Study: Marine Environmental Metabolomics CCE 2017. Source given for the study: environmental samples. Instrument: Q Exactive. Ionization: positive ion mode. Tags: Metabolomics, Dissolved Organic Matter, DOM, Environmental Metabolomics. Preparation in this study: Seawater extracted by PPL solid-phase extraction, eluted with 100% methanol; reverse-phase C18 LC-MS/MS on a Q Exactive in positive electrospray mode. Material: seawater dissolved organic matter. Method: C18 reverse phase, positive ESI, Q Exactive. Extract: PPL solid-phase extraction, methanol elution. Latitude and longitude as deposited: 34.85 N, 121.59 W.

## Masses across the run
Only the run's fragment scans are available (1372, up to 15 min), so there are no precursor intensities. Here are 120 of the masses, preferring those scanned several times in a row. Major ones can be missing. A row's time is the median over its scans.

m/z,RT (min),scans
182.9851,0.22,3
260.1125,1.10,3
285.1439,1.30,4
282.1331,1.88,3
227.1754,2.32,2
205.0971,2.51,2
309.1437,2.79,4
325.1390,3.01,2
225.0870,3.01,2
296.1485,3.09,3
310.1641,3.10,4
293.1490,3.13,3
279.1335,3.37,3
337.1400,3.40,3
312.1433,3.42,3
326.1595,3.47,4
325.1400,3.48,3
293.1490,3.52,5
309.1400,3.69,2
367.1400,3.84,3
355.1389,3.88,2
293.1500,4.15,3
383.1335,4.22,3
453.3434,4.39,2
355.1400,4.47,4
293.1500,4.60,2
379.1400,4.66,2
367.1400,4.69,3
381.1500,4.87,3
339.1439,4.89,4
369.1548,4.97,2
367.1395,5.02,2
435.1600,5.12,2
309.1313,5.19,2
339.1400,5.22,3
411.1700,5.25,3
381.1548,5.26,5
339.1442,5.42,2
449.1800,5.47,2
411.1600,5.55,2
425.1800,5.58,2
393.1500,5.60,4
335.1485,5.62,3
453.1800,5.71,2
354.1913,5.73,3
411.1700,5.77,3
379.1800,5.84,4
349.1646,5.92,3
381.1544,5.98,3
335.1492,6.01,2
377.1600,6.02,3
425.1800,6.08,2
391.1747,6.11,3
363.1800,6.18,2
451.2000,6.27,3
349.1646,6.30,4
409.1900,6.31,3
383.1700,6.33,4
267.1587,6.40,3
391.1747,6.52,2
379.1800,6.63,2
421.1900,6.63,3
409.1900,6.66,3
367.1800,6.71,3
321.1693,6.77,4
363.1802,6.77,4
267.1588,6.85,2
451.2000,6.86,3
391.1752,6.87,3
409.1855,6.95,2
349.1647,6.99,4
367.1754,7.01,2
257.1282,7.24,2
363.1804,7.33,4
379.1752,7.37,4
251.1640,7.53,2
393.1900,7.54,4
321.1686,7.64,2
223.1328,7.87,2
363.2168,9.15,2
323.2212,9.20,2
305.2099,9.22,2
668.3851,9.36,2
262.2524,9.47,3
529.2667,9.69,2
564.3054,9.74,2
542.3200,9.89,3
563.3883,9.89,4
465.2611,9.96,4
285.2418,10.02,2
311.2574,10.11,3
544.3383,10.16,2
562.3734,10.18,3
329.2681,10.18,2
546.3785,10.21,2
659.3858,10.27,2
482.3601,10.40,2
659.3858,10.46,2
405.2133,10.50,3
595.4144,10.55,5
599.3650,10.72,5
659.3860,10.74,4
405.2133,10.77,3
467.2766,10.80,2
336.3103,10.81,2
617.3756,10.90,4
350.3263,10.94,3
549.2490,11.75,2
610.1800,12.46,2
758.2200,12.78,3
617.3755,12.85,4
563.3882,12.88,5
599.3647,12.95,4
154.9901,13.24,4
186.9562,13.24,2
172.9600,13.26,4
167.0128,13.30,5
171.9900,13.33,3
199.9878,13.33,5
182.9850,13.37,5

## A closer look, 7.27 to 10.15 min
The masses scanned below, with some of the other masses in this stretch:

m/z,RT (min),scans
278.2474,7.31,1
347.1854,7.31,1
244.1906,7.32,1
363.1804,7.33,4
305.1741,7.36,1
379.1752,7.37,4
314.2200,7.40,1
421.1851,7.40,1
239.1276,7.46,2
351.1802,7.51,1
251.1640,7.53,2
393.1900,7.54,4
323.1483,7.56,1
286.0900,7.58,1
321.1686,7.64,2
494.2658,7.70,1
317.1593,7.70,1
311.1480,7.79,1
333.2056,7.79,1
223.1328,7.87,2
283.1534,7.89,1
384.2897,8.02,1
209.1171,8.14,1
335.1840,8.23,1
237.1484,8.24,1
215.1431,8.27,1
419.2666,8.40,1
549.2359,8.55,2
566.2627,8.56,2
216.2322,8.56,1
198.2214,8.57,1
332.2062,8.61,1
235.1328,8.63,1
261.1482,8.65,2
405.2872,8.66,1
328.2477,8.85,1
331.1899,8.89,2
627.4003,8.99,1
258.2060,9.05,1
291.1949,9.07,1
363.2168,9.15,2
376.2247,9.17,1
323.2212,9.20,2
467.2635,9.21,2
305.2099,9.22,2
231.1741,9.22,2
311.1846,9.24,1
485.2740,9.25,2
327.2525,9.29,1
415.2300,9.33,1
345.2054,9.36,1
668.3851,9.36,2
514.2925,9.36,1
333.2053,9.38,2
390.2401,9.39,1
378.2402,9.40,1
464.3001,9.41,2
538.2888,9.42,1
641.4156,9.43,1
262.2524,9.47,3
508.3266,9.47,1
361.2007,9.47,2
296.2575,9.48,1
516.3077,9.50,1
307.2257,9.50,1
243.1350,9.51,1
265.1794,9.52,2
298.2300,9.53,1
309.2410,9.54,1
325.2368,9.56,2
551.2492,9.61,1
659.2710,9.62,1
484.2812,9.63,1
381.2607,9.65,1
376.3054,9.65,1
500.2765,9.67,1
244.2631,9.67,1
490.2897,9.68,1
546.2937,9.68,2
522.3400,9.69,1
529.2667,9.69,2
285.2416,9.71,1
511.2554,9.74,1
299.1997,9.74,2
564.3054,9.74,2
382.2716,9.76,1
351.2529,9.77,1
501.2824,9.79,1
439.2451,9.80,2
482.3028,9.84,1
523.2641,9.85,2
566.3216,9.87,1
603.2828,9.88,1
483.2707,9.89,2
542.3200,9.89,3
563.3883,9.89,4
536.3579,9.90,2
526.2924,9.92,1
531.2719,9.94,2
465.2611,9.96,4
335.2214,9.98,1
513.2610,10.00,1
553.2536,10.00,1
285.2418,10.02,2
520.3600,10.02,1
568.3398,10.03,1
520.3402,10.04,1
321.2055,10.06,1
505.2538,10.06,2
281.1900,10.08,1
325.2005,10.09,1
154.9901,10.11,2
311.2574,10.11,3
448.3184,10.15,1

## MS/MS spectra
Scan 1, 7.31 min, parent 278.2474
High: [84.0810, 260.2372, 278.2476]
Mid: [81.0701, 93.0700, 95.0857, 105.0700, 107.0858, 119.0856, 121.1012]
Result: The ion is C18H32NO+. Estimated probability 1.00.
Assigned peaks: m/z 278.2476 precursor; m/z 260.2372 C18H30N+ (loss of H2O); m/z 121.1012 C9H13+; m/z 119.0856 C9H11+; m/z 107.0858 C8H11+; m/z 105.0700 C8H9+; m/z 95.0857 C7H11+; m/z 93.0700 C7H9+; m/z 84.0810 C5H10N+; m/z 81.0701 C6H9+

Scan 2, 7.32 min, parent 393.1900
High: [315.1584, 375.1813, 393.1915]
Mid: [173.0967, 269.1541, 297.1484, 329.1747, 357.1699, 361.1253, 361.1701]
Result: Likely formula C21H28O7 ([M+H]+, ion C21H29O7+). Estimated probability 0.75.
Assigned peaks: m/z 393.1915 precursor; m/z 375.1813 C21H27O6+ (loss of H2O); m/z 357.1699 C21H25O5+ (loss of 2 H2O); m/z 329.1747 C20H25O4+ (loss of CH2O2 + H2O); m/z 315.1584 C19H23O4+ (loss of C2H6O3); m/z 297.1484 C19H21O3+; m/z 269.1541 C18H21O2+; m/z 173.0967 C12H13O+
Possible structures for C21H28O7 [M+H]+ (probability): 0.07 Picrasin G, COC1=C(C)C2(O)CC(=O)OC3CC4C(C)CC(O)C(=O)C4(C)C(C1=O)C32C; 0.06 COC1=C(C)C2CC(=O)OC3C(O)C4C(C)CC(O)C(=O)C4(C)C(C1=O)C23C; 0.05 Nothospondin, COC1=C(C)C2CC(=O)OC3CC4C(C)C(O)C(O)C(=O)C4(C)C(C1=O)C32C; 0.82 not listed

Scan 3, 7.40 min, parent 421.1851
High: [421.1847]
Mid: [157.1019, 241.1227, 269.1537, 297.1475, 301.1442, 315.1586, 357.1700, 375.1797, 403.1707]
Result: Likely formula C22H28O8 ([M+H]+, ion C22H29O8+). Estimated probability 0.92.
Assigned peaks: m/z 421.1847 precursor; m/z 375.1797 C21H27O6+ (loss of CH2O2); m/z 357.1700 C21H25O5+ (loss of CH2O2 + H2O); m/z 315.1586 C19H23O4+; m/z 301.1442 C18H21O4+; m/z 297.1475 C19H21O3+; m/z 269.1537 C18H21O2+; m/z 241.1227 C16H17O2+

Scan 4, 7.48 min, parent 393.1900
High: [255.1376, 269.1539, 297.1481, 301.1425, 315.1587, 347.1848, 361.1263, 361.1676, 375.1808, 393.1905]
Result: Likely formula C21H28O7 ([M+H]+, ion C21H29O7+). Estimated probability 0.86.
Assigned peaks: m/z 393.1905 precursor; m/z 375.1808 C21H27O6+ (loss of H2O); m/z 347.1848 C20H27O5+ (loss of CH2O2); m/z 315.1587 C19H23O4+ (loss of C2H6O3); m/z 301.1425 C18H21O4+ (loss of C3H8O3); m/z 297.1481 C19H21O3+; m/z 269.1539 C18H21O2+; m/z 255.1376 C17H19O2+

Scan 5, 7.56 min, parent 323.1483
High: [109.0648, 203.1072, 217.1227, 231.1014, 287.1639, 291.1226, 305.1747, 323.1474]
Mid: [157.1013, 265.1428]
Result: Likely formula C17H22O6 ([M+H]+, ion C17H23O6+). Estimated probability 0.84.
Assigned peaks: m/z 323.1474 precursor; m/z 291.1226 C16H19O5+ (loss of CH4O); m/z 265.1428 C15H21O4+ (loss of C2H2O2); m/z 231.1014 C14H15O3+ (loss of C3H8O3); m/z 217.1227 C14H17O2+; m/z 203.1072 C13H15O2+; m/z 109.0648 C7H9O+

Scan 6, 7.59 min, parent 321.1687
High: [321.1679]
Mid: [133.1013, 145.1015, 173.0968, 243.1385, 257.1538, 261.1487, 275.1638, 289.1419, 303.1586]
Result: Likely formula C18H24O5 ([M+H]+, ion C18H25O5+). Estimated probability 0.84.
Assigned peaks: m/z 321.1679 precursor; m/z 303.1586 C18H23O4+ (loss of H2O); m/z 275.1638 C17H23O3+ (loss of CH2O2); m/z 261.1487 C16H21O3+ (loss of C2H4O2); m/z 257.1538 C17H21O2+ (loss of CH2O2 + H2O); m/z 243.1385 C16H19O2+ (loss of C2H6O3); m/z 173.0968 C12H13O+; m/z 133.1013 C10H13+

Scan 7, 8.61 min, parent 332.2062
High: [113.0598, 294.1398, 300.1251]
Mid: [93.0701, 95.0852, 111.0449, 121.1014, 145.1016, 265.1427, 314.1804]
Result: Low-mass fragments fit 121.1014 C9H13+, 113.0598 C6H9O2+, 95.0852 C7H11+, 93.0701 C7H9+.

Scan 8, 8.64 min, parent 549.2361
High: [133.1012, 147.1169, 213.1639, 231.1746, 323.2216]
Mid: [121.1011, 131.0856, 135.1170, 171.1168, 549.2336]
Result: A weak lead: SQMG 16:4, C25H40O11S, [M+H]+. Estimated probability 0.68.
Assigned peaks: m/z 549.2336 precursor; m/z 323.2216 C19H31O4+; m/z 231.1746 C16H23O+; m/z 213.1639 C16H21+; m/z 171.1168 C13H15+; m/z 147.1169 C11H15+; m/z 135.1170 C10H15+; m/z 133.1012 C10H13+; m/z 131.0856 C10H11+; m/z 121.1011 C9H13+

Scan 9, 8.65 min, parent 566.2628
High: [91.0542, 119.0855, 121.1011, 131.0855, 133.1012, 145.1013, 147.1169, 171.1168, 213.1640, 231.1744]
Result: Appears at about the same time as scan 8, and together they fit one molecule, C25H40O11S, as [M+H]+ there and [M+NH4]+ here. A weak lead: SQMG 16:4, C25H40O11S, [M+NH4]+. Estimated probability 0.56.
Assigned peaks: m/z 231.1744 C16H23O+; m/z 213.1640 C16H21+; m/z 171.1168 C13H15+; m/z 147.1169 C11H15+; m/z 133.1012 C10H13+; m/z 131.0855 C10H11+; m/z 121.1011 C9H13+; m/z 119.0855 C9H11+; m/z 91.0542 C7H7+

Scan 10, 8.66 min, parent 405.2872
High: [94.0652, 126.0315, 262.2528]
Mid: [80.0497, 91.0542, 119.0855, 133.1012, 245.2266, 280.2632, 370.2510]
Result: Ion formula probably C20H42N2O4P+. Estimated probability 0.54.
Assigned peaks: m/z 370.2510 C20H37NO3P+ (loss of H2O + NH3); m/z 280.2632 C18H34NO+; m/z 262.2528 C18H32N+; m/z 245.2266 C18H29+; m/z 133.1012 C10H13+; m/z 126.0315 C2H9NO3P+; m/z 119.0855 C9H11+; m/z 94.0652 C6H8N+; m/z 91.0542 C7H7+; m/z 80.0497 C5H6N+
Possible structures for C20H41N2O4P [M+H]+ (probability): 0.13 CCCCCCCCCC=CCCC=CC(O)C(N)COP(=O)(O)CCN (in silico); 0.87 not listed

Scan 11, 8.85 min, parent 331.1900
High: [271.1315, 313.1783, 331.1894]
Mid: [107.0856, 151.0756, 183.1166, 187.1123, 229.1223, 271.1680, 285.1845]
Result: The ion is C20H27O4+. Estimated probability 1.00.
Assigned peaks: m/z 331.1894 precursor; m/z 285.1845 C19H25O2+ (loss of CH2O2); m/z 229.1223 C15H17O2+; m/z 187.1123 C13H15O+; m/z 183.1166 C14H15+; m/z 151.0756 C9H11O2+; m/z 107.0856 C8H11+

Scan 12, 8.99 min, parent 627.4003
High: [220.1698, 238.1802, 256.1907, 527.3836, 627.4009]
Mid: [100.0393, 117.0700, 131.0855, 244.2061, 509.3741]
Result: Ranked ion formulas (unconfirmed): C36H55N2O7+ 0.41. Low-mass fragments fit 131.0855 C10H11+, 117.0700 C9H9+, 100.0393 C4H6NO2+.

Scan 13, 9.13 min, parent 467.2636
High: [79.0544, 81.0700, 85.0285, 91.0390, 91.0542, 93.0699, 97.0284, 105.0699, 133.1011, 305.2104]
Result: Likely the lipid MGMG 16:4 (C25H40O9, [M+H-H2O]+). Estimated probability 0.78.
Assigned peaks: m/z 305.2104 C19H29O3+; m/z 133.1011 C10H13+; m/z 105.0699 C8H9+; m/z 97.0284 C5H5O2+; m/z 93.0699 C7H9+; m/z 91.0542 C7H7+; m/z 91.0390 C3H7O3+; m/z 85.0285 C4H5O2+; m/z 81.0700 C6H9+; m/z 79.0544 C6H7+

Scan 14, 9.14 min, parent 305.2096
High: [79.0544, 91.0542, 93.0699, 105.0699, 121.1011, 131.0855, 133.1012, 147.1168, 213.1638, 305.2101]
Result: A weak lead: MG 16:4, C19H30O4, [M+H-H2O]+. Estimated probability 0.64.
Assigned peaks: m/z 305.2101 precursor; m/z 213.1638 C16H21+ (loss of C3H8O3); m/z 147.1168 C11H15+; m/z 133.1012 C10H13+; m/z 131.0855 C10H11+; m/z 121.1011 C9H13+; m/z 105.0699 C8H9+; m/z 93.0699 C7H9+; m/z 91.0542 C7H7+; m/z 79.0544 C6H7+

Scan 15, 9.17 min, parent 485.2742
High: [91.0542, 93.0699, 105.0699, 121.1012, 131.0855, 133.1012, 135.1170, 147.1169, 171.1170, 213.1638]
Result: Appears at about the same time as scan 13, and the two masses fit one molecule, C25H40O9, as [M+H-H2O]+ there and [M+H]+ here. A weak lead: MGMG 16:4, C25H40O9, [M+H]+. Estimated probability 0.60.
Assigned peaks: m/z 213.1638 C16H21+; m/z 171.1170 C13H15+; m/z 147.1169 C11H15+; m/z 135.1170 C10H15+; m/z 133.1012 C10H13+; m/z 131.0855 C10H11+; m/z 121.1012 C9H13+; m/z 105.0699 C8H9+; m/z 93.0699 C7H9+; m/z 91.0542 C7H7+

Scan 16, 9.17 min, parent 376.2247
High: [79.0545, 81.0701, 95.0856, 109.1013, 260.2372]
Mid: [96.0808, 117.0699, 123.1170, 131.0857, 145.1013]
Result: Ion formula probably C18H35NO5P+. Estimated probability 0.75.
Assigned peaks: m/z 131.0857 C10H11+; m/z 123.1170 C9H15+; m/z 117.0699 C9H9+; m/z 109.1013 C8H13+; m/z 96.0808 C6H10N+; m/z 95.0856 C7H11+; m/z 81.0701 C6H9+; m/z 79.0545 C6H7+

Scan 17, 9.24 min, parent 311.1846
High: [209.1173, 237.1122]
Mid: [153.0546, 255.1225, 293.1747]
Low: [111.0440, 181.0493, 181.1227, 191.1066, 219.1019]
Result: Likely formula C17H26O5 ([M+H]+, ion C17H27O5+). Estimated probability 0.83.
Assigned peaks: m/z 293.1747 C17H25O4+ (loss of H2O); m/z 255.1225 C13H19O5+ (loss of C4H8); m/z 237.1122 C13H17O4+ (loss of C4H10O); m/z 209.1173 C12H17O3+; m/z 191.1066 C12H15O2+; m/z 153.0546 C8H9O3+; m/z 111.0440 C6H7O2+

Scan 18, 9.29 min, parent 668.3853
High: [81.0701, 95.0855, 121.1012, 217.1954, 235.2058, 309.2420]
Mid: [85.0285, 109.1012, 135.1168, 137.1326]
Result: Ion formula probably C31H58NO14+.
Assigned peaks: m/z 309.2420 C19H33O3+; m/z 235.2058 C16H27O+; m/z 217.1954 C16H25+; m/z 137.1326 C10H17+; m/z 135.1168 C10H15+; m/z 121.1012 C9H13+; m/z 109.1012 C8H13+; m/z 95.0855 C7H11+; m/z 85.0285 C4H5O2+; m/z 81.0701 C6H9+

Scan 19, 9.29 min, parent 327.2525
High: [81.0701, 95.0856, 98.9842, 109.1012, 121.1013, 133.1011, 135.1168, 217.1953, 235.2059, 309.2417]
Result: The ion is C19H35O4+. Estimated probability 0.99.
Assigned peaks: m/z 309.2417 C19H33O3+ (loss of H2O); m/z 235.2059 C16H27O+ (loss of C3H8O3); m/z 217.1953 C16H25+; m/z 135.1168 C10H15+; m/z 133.1011 C10H13+; m/z 121.1013 C9H13+; m/z 109.1012 C8H13+; m/z 95.0856 C7H11+; m/z 81.0701 C6H9+

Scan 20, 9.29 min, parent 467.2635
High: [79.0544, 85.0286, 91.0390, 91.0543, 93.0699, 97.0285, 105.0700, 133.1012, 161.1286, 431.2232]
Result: Low-mass fragments fit 161.1286 C7H17N2O2+, 133.1012 C10H13+, 105.0700 C8H9+, 97.0285 C5H5O2+, 93.0699 C7H9+, 91.0543 C7H7+, 91.0390 C3H7O3+, 85.0286 C4H5O2+, 79.0544 C6H7+.

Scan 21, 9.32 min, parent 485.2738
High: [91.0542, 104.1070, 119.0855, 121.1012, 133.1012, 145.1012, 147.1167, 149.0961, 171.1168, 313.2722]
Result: Appears at about the same time as scan 13, and together they fit one molecule, C25H40O9, as [M+H-H2O]+ there and [M+H]+ here. Going by this scan only: Low-mass fragments fit 171.1168 C13H15+, 149.0961 C10H13O+, 147.1167 C11H15+, 133.1012 C10H13+, 121.1012 C9H13+, 119.0855 C9H11+, 104.1070 C5H14NO+, 91.0542 C7H7+.

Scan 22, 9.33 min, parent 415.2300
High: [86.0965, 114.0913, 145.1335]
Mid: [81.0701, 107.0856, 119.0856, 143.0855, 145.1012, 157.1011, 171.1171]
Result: Ranked ion formulas (unconfirmed): C17H31N6O6+ 0.34. Low-mass fragments fit 171.1171 C13H15+, 145.1335 C7H17N2O+, 143.0855 C11H11+, 119.0856 C9H11+, 114.0913 C6H12NO+, 107.0856 C8H11+, 86.0965 C5H12N+, 81.0701 C6H9+.

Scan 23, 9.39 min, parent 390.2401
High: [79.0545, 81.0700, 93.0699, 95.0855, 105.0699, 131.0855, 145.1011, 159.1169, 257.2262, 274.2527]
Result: Ranked ion formulas (unconfirmed): C19H37NO5P+ 0.44. Low-mass fragments fit 159.1169 C12H15+, 131.0855 C10H11+, 105.0699 C8H9+, 95.0855 C7H11+, 93.0699 C7H9+, 81.0700 C6H9+, 79.0545 C6H7+.

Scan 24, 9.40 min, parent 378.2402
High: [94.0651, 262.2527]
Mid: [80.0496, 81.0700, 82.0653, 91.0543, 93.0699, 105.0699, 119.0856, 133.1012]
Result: The ion is C18H37NO5P+.

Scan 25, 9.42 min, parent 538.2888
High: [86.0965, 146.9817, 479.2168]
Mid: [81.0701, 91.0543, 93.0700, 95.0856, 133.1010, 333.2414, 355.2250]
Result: Likely formula C26H46NO7P ([M+Na]+, ion C26H46NNaO7P+). Estimated probability 0.96.
Assigned peaks: m/z 479.2168 C23H37NaO7P+ (loss of C3H9N); m/z 146.9817 C2H5NaO4P+; m/z 133.1010 C10H13+; m/z 95.0856 C7H11+; m/z 93.0700 C7H9+; m/z 91.0543 C7H7+; m/z 86.0965 C5H12N+; m/z 81.0701 C6H9+

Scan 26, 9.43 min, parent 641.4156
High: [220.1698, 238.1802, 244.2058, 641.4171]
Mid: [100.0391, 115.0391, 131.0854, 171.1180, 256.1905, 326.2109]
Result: Ranked ion formulas (unconfirmed): C37H57N2O7+ 0.72. Assuming C37H57N2O7+: fragments: 326.2109 C21H28NO2+, 256.1905 C14H26NO3+, 244.2058 C17H26N+, 238.1802 C14H24NO2+, 220.1698 C14H22NO+, 131.0854 C10H11+, 115.0391 C5H7O3+, 100.0391 C4H6NO2+.

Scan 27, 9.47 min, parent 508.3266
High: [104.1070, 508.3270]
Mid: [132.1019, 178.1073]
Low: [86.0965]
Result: Likely CCC=CCC=CCC=CCC=CCC=CCC(=O)OCC(O)COC(OCC[N+](C)(C)C)C(=O)[O-] or a close isomer (C28H45NO7, [M+H]+). Estimated probability 0.71.
Assigned peaks: m/z 508.3270 precursor; m/z 178.1073 C7H16NO4+; m/z 132.1019 C6H14NO2+; m/z 104.1070 C5H14NO+; m/z 86.0965 C5H12N+

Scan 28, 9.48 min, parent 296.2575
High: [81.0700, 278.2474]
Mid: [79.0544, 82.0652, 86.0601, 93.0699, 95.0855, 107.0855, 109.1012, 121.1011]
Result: A weak lead: SPB 18:3;O2, C18H33NO2, [M+H]+. Estimated probability 0.63.
Assigned peaks: m/z 278.2474 C18H32NO+ (loss of H2O); m/z 121.1011 C9H13+; m/z 109.1012 C8H13+; m/z 107.0855 C8H11+; m/z 95.0855 C7H11+; m/z 93.0699 C7H9+; m/z 86.0601 C4H8NO+; m/z 82.0652 C5H8N+; m/z 81.0700 C6H9+; m/z 79.0544 C6H7+

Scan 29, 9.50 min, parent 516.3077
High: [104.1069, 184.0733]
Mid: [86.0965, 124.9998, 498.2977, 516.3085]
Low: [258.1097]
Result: Elutes with scan 25, and the two masses fit one molecule, C26H46NO7P, as [M+Na]+ there and [M+H]+ here. Level 3: LPC 18:4 | C26H46NO7P | [M+H]+.
Assigned peaks: m/z 516.3085 precursor; m/z 498.2977 C26H45NO6P+ (loss of H2O); m/z 184.0733 C5H15NO4P+; m/z 124.9998 C2H6O4P+; m/z 104.1069 C5H14NO+; m/z 86.0965 C5H12N+

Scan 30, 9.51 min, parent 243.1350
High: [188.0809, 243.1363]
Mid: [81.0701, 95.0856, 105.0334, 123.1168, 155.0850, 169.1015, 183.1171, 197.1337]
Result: Likely formula C14H20O2 ([M+Na]+, ion C14H20NaO2+). Estimated probability 0.73.
Assigned peaks: m/z 243.1363 precursor; m/z 188.0809 C10H13NaO2+•; m/z 183.1171 C14H15+; m/z 169.1015 C13H13+; m/z 155.0850 C12H11+; m/z 123.1168 C9H15+; m/z 105.0334 C7H5O+; m/z 95.0856 C7H11+; m/z 81.0701 C6H9+

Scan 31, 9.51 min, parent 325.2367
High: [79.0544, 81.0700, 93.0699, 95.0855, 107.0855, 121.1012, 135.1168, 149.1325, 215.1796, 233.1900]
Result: Likely the lipid MG 16:3 (C19H32O4, [M+H]+). Estimated probability 0.88.
Assigned peaks: m/z 233.1900 C16H25O+ (loss of C3H8O3); m/z 215.1796 C16H23+; m/z 149.1325 C11H17+; m/z 135.1168 C10H15+; m/z 121.1012 C9H13+; m/z 107.0855 C8H11+; m/z 95.0855 C7H11+; m/z 93.0699 C7H9+; m/z 81.0700 C6H9+; m/z 79.0544 C6H7+

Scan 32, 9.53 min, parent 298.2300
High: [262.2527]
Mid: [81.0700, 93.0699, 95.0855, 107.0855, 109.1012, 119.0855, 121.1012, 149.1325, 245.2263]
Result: Likely formula C18H32ClN ([M+H]+, ion C18H33ClN+). Estimated probability 0.79.
Assigned peaks: m/z 262.2527 C18H32N+ (loss of HCl); m/z 149.1325 C11H17+; m/z 121.1012 C9H13+; m/z 119.0855 C9H11+; m/z 109.1012 C8H13+; m/z 107.0855 C8H11+; m/z 95.0855 C7H11+; m/z 93.0699 C7H9+; m/z 81.0700 C6H9+

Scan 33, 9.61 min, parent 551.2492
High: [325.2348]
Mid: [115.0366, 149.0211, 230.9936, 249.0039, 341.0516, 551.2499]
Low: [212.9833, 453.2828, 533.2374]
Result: Likely the lipid SQMG 14:0 (C23H44O11S, [M+Na]+). Estimated probability 0.80.
Assigned peaks: m/z 551.2499 precursor; m/z 341.0516 C9H18NaO10S+; m/z 325.2348 C17H34NaO4+; m/z 230.9936 C6H8NaO6S+; m/z 115.0366 C3H8NaO3+

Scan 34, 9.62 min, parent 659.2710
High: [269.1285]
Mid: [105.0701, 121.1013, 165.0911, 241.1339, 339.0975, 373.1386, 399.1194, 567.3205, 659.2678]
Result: Likely formula C35H38N4O9 ([M+H]+, ion C35H39N4O9+). Estimated probability 0.81.
Assigned peaks: m/z 659.2678 precursor; m/z 399.1194 C20H19N2O7+; m/z 373.1386 C19H21N2O6+; m/z 339.0975 C18H15N2O5+; m/z 269.1285 C16H17N2O2+; m/z 241.1339 C15H17N2O+; m/z 165.0911 C10H13O2+; m/z 121.1013 C9H13+; m/z 105.0701 C8H9+

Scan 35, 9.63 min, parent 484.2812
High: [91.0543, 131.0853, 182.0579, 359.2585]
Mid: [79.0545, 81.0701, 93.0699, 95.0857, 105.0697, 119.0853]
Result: Ranked ion formulas (unconfirmed): C25H43NO6P+ 0.49; C27H38N3O5+ 0.09. Low-mass fragments fit 131.0853 C10H11+, 119.0853 C9H11+, 105.0697 C8H9+, 95.0857 C7H11+, 93.0699 C7H9+, 91.0543 C7H7+, 81.0701 C6H9+, 79.0545 C6H7+.

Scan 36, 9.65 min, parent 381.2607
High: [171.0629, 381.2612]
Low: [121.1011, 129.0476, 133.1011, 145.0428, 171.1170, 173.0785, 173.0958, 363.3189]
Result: Likely formula C20H38O5 ([M+Na]+, ion C20H38NaO5+). Another ion of the same compound would help confirm this. Estimated probability 0.83.
Assigned peaks: m/z 381.2612 precursor; m/z 173.0785 C6H14NaO4+; m/z 171.0629 C6H12NaO4+

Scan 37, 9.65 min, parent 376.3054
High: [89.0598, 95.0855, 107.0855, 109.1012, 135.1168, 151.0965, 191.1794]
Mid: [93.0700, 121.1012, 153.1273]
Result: Appears at about the same time as scan 36, and together they fit one molecule, C20H38O5, as [M+Na]+ there and [M+NH4]+ here. The ion is then C20H42NO5+.
Assigned peaks: m/z 191.1794 C14H23+; m/z 153.1273 C10H17O+; m/z 151.0965 C6H15O4+; m/z 135.1168 C10H15+; m/z 121.1012 C9H13+; m/z 109.1012 C8H13+; m/z 107.0855 C8H11+; m/z 95.0855 C7H11+; m/z 93.0700 C7H9+

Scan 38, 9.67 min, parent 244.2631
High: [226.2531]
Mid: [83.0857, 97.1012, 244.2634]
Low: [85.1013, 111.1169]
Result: A weak lead: SPB 15:0;O, C15H33NO, [M+H]+. Estimated probability 0.59.
Assigned peaks: m/z 244.2634 precursor; m/z 226.2531 C15H32N+ (loss of H2O); m/z 97.1012 C7H13+; m/z 83.0857 C6H11+

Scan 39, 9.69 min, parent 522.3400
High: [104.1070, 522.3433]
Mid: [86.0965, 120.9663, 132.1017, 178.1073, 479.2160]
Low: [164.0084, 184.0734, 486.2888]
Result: Ranked ion formulas (unconfirmed): C27H49NNaO7+ 0.12. Low-mass fragments fit 132.1017 C6H14NO2+, 104.1070 C5H14NO+, 86.0965 C5H12N+.

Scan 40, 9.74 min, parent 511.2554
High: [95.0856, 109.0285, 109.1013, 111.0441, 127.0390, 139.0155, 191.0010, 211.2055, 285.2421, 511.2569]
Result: Ion formula probably C23H43O10S+. Another ion of the same compound would help confirm this. Estimated probability 0.63.
Assigned peaks: m/z 511.2569 precursor; m/z 285.2421 C17H33O3+; m/z 211.2055 C14H27O+; m/z 191.0010 C6H7O5S+; m/z 127.0390 C6H7O3+; m/z 111.0441 C6H7O2+; m/z 109.1013 C8H13+; m/z 109.0285 C6H5O2+; m/z 95.0856 C7H11+

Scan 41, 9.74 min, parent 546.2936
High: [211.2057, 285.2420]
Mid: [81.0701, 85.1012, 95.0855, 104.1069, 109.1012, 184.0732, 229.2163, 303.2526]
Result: Elutes with scan 33, and together they fit one molecule, C23H44O11S, as [M+Na]+ there and [M+NH4]+ here. A weak lead: SQMG 14:0, C23H44O11S, [M+NH4]+. Estimated probability 0.65.
Assigned peaks: m/z 303.2526 C17H35O4+; m/z 285.2420 C17H33O3+; m/z 229.2163 C14H29O2+; m/z 211.2057 C14H27O+; m/z 109.1012 C8H13+; m/z 95.0855 C7H11+; m/z 85.1012 C6H13+; m/z 81.0701 C6H9+

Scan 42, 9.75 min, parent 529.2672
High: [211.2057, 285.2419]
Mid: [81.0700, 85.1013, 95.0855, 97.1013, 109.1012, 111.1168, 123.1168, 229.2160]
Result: Likely the lipid SQMG 14:0 (C23H44O11S, [M+H]+). Estimated probability 0.83.
Assigned peaks: m/z 285.2419 C17H33O3+; m/z 229.2160 C14H29O2+; m/z 211.2057 C14H27O+; m/z 123.1168 C9H15+; m/z 111.1168 C8H15+; m/z 109.1012 C8H13+; m/z 97.1013 C7H13+; m/z 95.0855 C7H11+; m/z 85.1013 C6H13+; m/z 81.0700 C6H9+

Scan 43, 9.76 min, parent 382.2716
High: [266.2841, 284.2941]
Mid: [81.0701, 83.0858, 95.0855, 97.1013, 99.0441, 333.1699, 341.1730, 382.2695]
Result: Likely the lipid SPBP 18:0;O2 (C18H40NO5P, [M+H]+). Estimated probability 0.76.
Assigned peaks: m/z 382.2695 precursor; m/z 284.2941 C18H38NO+ (loss of H3PO4); m/z 99.0441 C5H7O2+; m/z 97.1013 C7H13+; m/z 95.0855 C7H11+; m/z 83.0858 C6H11+; m/z 81.0701 C6H9+

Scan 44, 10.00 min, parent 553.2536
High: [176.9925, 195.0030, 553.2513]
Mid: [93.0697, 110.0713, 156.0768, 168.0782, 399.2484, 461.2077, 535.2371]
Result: Likely the lipid LPG 20:5 (C26H43O9P, [M+Na]+). Estimated probability 0.86.
Assigned peaks: m/z 553.2513 precursor; m/z 195.0030 C3H9NaO6P+; m/z 176.9925 C3H7NaO5P+; m/z 168.0782 C9H12O3+•; m/z 93.0697 C7H9+

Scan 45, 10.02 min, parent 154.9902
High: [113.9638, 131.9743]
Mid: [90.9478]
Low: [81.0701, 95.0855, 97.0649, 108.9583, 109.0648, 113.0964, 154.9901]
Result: Probably not a sample metabolite as such: iron adduct ion, FeC4H7N2O+. Estimated probability 0.92.

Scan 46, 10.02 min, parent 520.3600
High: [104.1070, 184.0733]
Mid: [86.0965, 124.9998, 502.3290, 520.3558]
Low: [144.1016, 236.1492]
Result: Ranked ion formulas (unconfirmed): C28H51NNaO6+ 0.14. Low-mass fragments fit 104.1070 C5H14NO+, 86.0965 C5H12N+.

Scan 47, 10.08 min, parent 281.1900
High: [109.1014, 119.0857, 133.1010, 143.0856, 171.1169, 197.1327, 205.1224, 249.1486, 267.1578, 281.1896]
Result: The ion is C20H25O+. Estimated probability 0.99.
Assigned peaks: m/z 281.1896 precursor; m/z 197.1327 C15H17+ (loss of C5H8O); m/z 171.1169 C13H15+; m/z 143.0856 C11H11+; m/z 133.1010 C10H13+; m/z 119.0857 C9H11+; m/z 109.1014 C8H13+

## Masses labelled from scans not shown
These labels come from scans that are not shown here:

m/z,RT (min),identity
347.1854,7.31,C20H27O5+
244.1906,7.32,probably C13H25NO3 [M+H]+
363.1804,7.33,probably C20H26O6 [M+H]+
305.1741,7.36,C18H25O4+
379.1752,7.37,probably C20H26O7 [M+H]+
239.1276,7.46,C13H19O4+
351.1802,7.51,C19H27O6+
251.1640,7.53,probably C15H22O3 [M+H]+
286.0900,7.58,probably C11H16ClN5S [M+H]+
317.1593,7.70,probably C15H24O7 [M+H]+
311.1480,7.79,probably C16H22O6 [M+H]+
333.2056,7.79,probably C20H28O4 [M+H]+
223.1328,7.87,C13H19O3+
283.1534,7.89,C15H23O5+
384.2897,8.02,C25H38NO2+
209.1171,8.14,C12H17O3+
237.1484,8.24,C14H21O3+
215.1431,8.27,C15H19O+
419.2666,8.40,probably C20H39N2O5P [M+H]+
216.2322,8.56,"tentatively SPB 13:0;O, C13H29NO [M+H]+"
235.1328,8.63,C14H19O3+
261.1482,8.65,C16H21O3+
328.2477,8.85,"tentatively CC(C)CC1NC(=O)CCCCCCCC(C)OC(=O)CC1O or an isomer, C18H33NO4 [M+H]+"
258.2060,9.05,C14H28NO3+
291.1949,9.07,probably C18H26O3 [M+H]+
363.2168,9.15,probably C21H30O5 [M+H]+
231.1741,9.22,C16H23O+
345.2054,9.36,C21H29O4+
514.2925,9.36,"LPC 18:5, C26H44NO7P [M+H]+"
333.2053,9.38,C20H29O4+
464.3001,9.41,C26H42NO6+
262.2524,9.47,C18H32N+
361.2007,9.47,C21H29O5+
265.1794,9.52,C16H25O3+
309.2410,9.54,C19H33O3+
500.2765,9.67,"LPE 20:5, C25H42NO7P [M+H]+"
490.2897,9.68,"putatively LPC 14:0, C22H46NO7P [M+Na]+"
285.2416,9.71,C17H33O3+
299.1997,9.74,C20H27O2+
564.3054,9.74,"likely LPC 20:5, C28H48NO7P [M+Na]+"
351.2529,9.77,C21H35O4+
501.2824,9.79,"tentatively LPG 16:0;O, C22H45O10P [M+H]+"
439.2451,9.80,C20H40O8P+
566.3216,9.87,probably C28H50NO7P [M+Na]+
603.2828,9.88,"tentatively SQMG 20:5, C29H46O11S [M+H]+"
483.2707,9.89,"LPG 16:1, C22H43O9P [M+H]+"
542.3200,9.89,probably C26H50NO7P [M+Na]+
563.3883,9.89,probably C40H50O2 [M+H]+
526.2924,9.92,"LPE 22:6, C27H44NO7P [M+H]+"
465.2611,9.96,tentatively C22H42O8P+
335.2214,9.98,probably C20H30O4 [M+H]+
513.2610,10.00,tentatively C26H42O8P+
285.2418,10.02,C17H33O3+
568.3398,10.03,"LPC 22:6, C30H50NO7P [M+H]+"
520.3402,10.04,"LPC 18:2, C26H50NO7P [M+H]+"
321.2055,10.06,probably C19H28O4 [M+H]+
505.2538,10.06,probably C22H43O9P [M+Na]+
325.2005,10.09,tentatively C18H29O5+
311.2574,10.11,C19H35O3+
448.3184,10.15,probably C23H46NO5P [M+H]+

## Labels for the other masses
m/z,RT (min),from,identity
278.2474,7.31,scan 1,C18H32NO+
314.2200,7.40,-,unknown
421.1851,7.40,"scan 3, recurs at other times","probably C22H28O8 [M+H]+ (perhaps background, or a peak's tail)"
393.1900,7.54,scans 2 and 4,probably C21H28O7 [M+H]+
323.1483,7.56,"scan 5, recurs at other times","probably C17H22O6 [M+H]+ (perhaps background, or a peak's tail)"
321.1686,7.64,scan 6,probably C18H24O5 [M+H]+
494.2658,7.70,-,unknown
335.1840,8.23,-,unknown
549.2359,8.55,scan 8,"tentatively SQMG 16:4, C25H40O11S [M+H]+"
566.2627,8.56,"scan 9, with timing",probably [M+NH4]+ of the molecule that gives 549.2359 (tentatively SQMG 16:4)
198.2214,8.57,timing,probably [M+H-H2O]+ of the molecule that gives 216.2322 (tentatively SPB 13:0;O)
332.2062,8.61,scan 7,unknown
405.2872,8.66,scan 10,tentatively C20H42N2O4P+
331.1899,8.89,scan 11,C20H27O4+
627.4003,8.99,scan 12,unknown
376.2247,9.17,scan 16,tentatively C18H35NO5P+
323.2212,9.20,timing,probably [M+H]+ of the molecule that gives 305.2099 (tentatively MG 16:4)
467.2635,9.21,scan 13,"likely MGMG 16:4, C25H40O9 [M+H-H2O]+"
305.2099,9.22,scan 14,"tentatively MG 16:4, C19H30O4 [M+H-H2O]+"
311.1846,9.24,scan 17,probably C17H26O5 [M+H]+
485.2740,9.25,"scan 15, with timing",probably [M+H]+ of the molecule that gives 467.2635 (likely MGMG 16:4)
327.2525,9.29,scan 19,C19H35O4+
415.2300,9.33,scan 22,unknown
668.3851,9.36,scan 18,tentatively C31H58NO14+
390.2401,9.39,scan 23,unknown
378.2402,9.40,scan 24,probably C18H37NO5P+
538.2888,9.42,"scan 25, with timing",probably [M+Na]+ of the molecule that gives 516.3077 (LPC 18:4)
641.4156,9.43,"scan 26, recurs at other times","unknown (perhaps background, or a peak's tail)"
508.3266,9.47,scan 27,"likely CCC=CCC=CCC=CCC=CCC=CCC(=O)OCC(O)COC(OCC[N+](C)(C)C)C(=O)[O-] or an isomer, C28H45NO7 [M+H]+"
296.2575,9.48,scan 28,"tentatively SPB 18:3;O2, C18H33NO2 [M+H]+"
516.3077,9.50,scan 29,"LPC 18:4, C26H46NO7P [M+H]+"
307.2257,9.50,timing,probably [M+H-H2O]+ of the molecule that gives 325.2368 (likely MG 16:3)
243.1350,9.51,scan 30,probably C14H20O2 [M+Na]+
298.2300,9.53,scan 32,probably C18H32ClN [M+H]+
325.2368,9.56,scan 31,"likely MG 16:3, C19H32O4 [M+H]+"
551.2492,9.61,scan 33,"likely SQMG 14:0, C23H44O11S [M+Na]+"
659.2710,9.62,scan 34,probably C35H38N4O9 [M+H]+
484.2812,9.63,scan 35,unknown
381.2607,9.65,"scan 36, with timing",probably [M+Na]+ of the molecule that gives 376.3054 (C20H38O5)
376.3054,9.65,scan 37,probably C20H38O5 [M+NH4]+
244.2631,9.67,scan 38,"tentatively SPB 15:0;O, C15H33NO [M+H]+"
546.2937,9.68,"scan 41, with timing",probably [M+NH4]+ of the molecule that gives 529.2667 (likely SQMG 14:0)
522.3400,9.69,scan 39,unknown
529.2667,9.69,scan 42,"likely SQMG 14:0, C23H44O11S [M+H]+"
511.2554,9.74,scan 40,tentatively C23H43O10S+
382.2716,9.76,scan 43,"likely SPBP 18:0;O2, C18H40NO5P [M+H]+"
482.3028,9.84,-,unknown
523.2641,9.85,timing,probably [M+Na]+ of the molecule that gives 501.2824 (tentatively LPG 16:0;O)
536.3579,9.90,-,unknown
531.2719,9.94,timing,probably [M+H]+ of the molecule that gives 553.2536 (likely LPG 20:5)
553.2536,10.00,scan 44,"likely LPG 20:5, C26H43O9P [M+Na]+"
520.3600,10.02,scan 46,unknown
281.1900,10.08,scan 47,C20H25O+
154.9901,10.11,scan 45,probably an iron adduct ion

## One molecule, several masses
- At 8.55 min, 2 masses probably come from one molecule, tentatively SQMG 16:4 (C25H40O11S): 549.2359 [M+H]+ and 566.2627 [M+NH4]+.
- At 8.56 min, 2 masses probably come from one molecule, tentatively SPB 13:0;O (C13H29NO): 216.2322 [M+H]+ and 198.2214 [M+H-H2O]+.
- At 9.21 min, 2 masses probably come from one molecule, likely MGMG 16:4 (C25H40O9): 467.2635 [M+H-H2O]+ and 485.2740 [M+H]+.
- At 9.22 min, 2 masses probably come from one molecule, tentatively MG 16:4 (C19H30O4): 305.2099 [M+H-H2O]+ and 323.2212 [M+H]+.
- At 9.50 min, 2 masses probably come from one molecule, LPC 18:4 (C26H46NO7P): 516.3077 [M+H]+ and 538.2888 [M+Na]+.
- At 9.56 min, 2 masses probably come from one molecule, likely MG 16:3 (C19H32O4): 325.2368 [M+H]+ and 307.2257 [M+H-H2O]+.
- At 9.65 min, 2 masses probably come from one molecule, C20H38O5: 376.3054 [M+NH4]+ and 381.2607 [M+Na]+.
- At 9.69 min, 2 masses probably come from one molecule, likely SQMG 14:0 (C23H44O11S): 529.2667 [M+H]+ and 546.2937 [M+NH4]+.
- At 9.79 min, 2 masses probably come from one molecule, tentatively LPG 16:0;O (C22H45O10P): 501.2824 [M+H]+ and 523.2641 [M+Na]+.
- At 10.00 min, 2 masses probably come from one molecule, likely LPG 20:5 (C26H43O9P): 553.2536 [M+Na]+ and 531.2719 [M+H]+.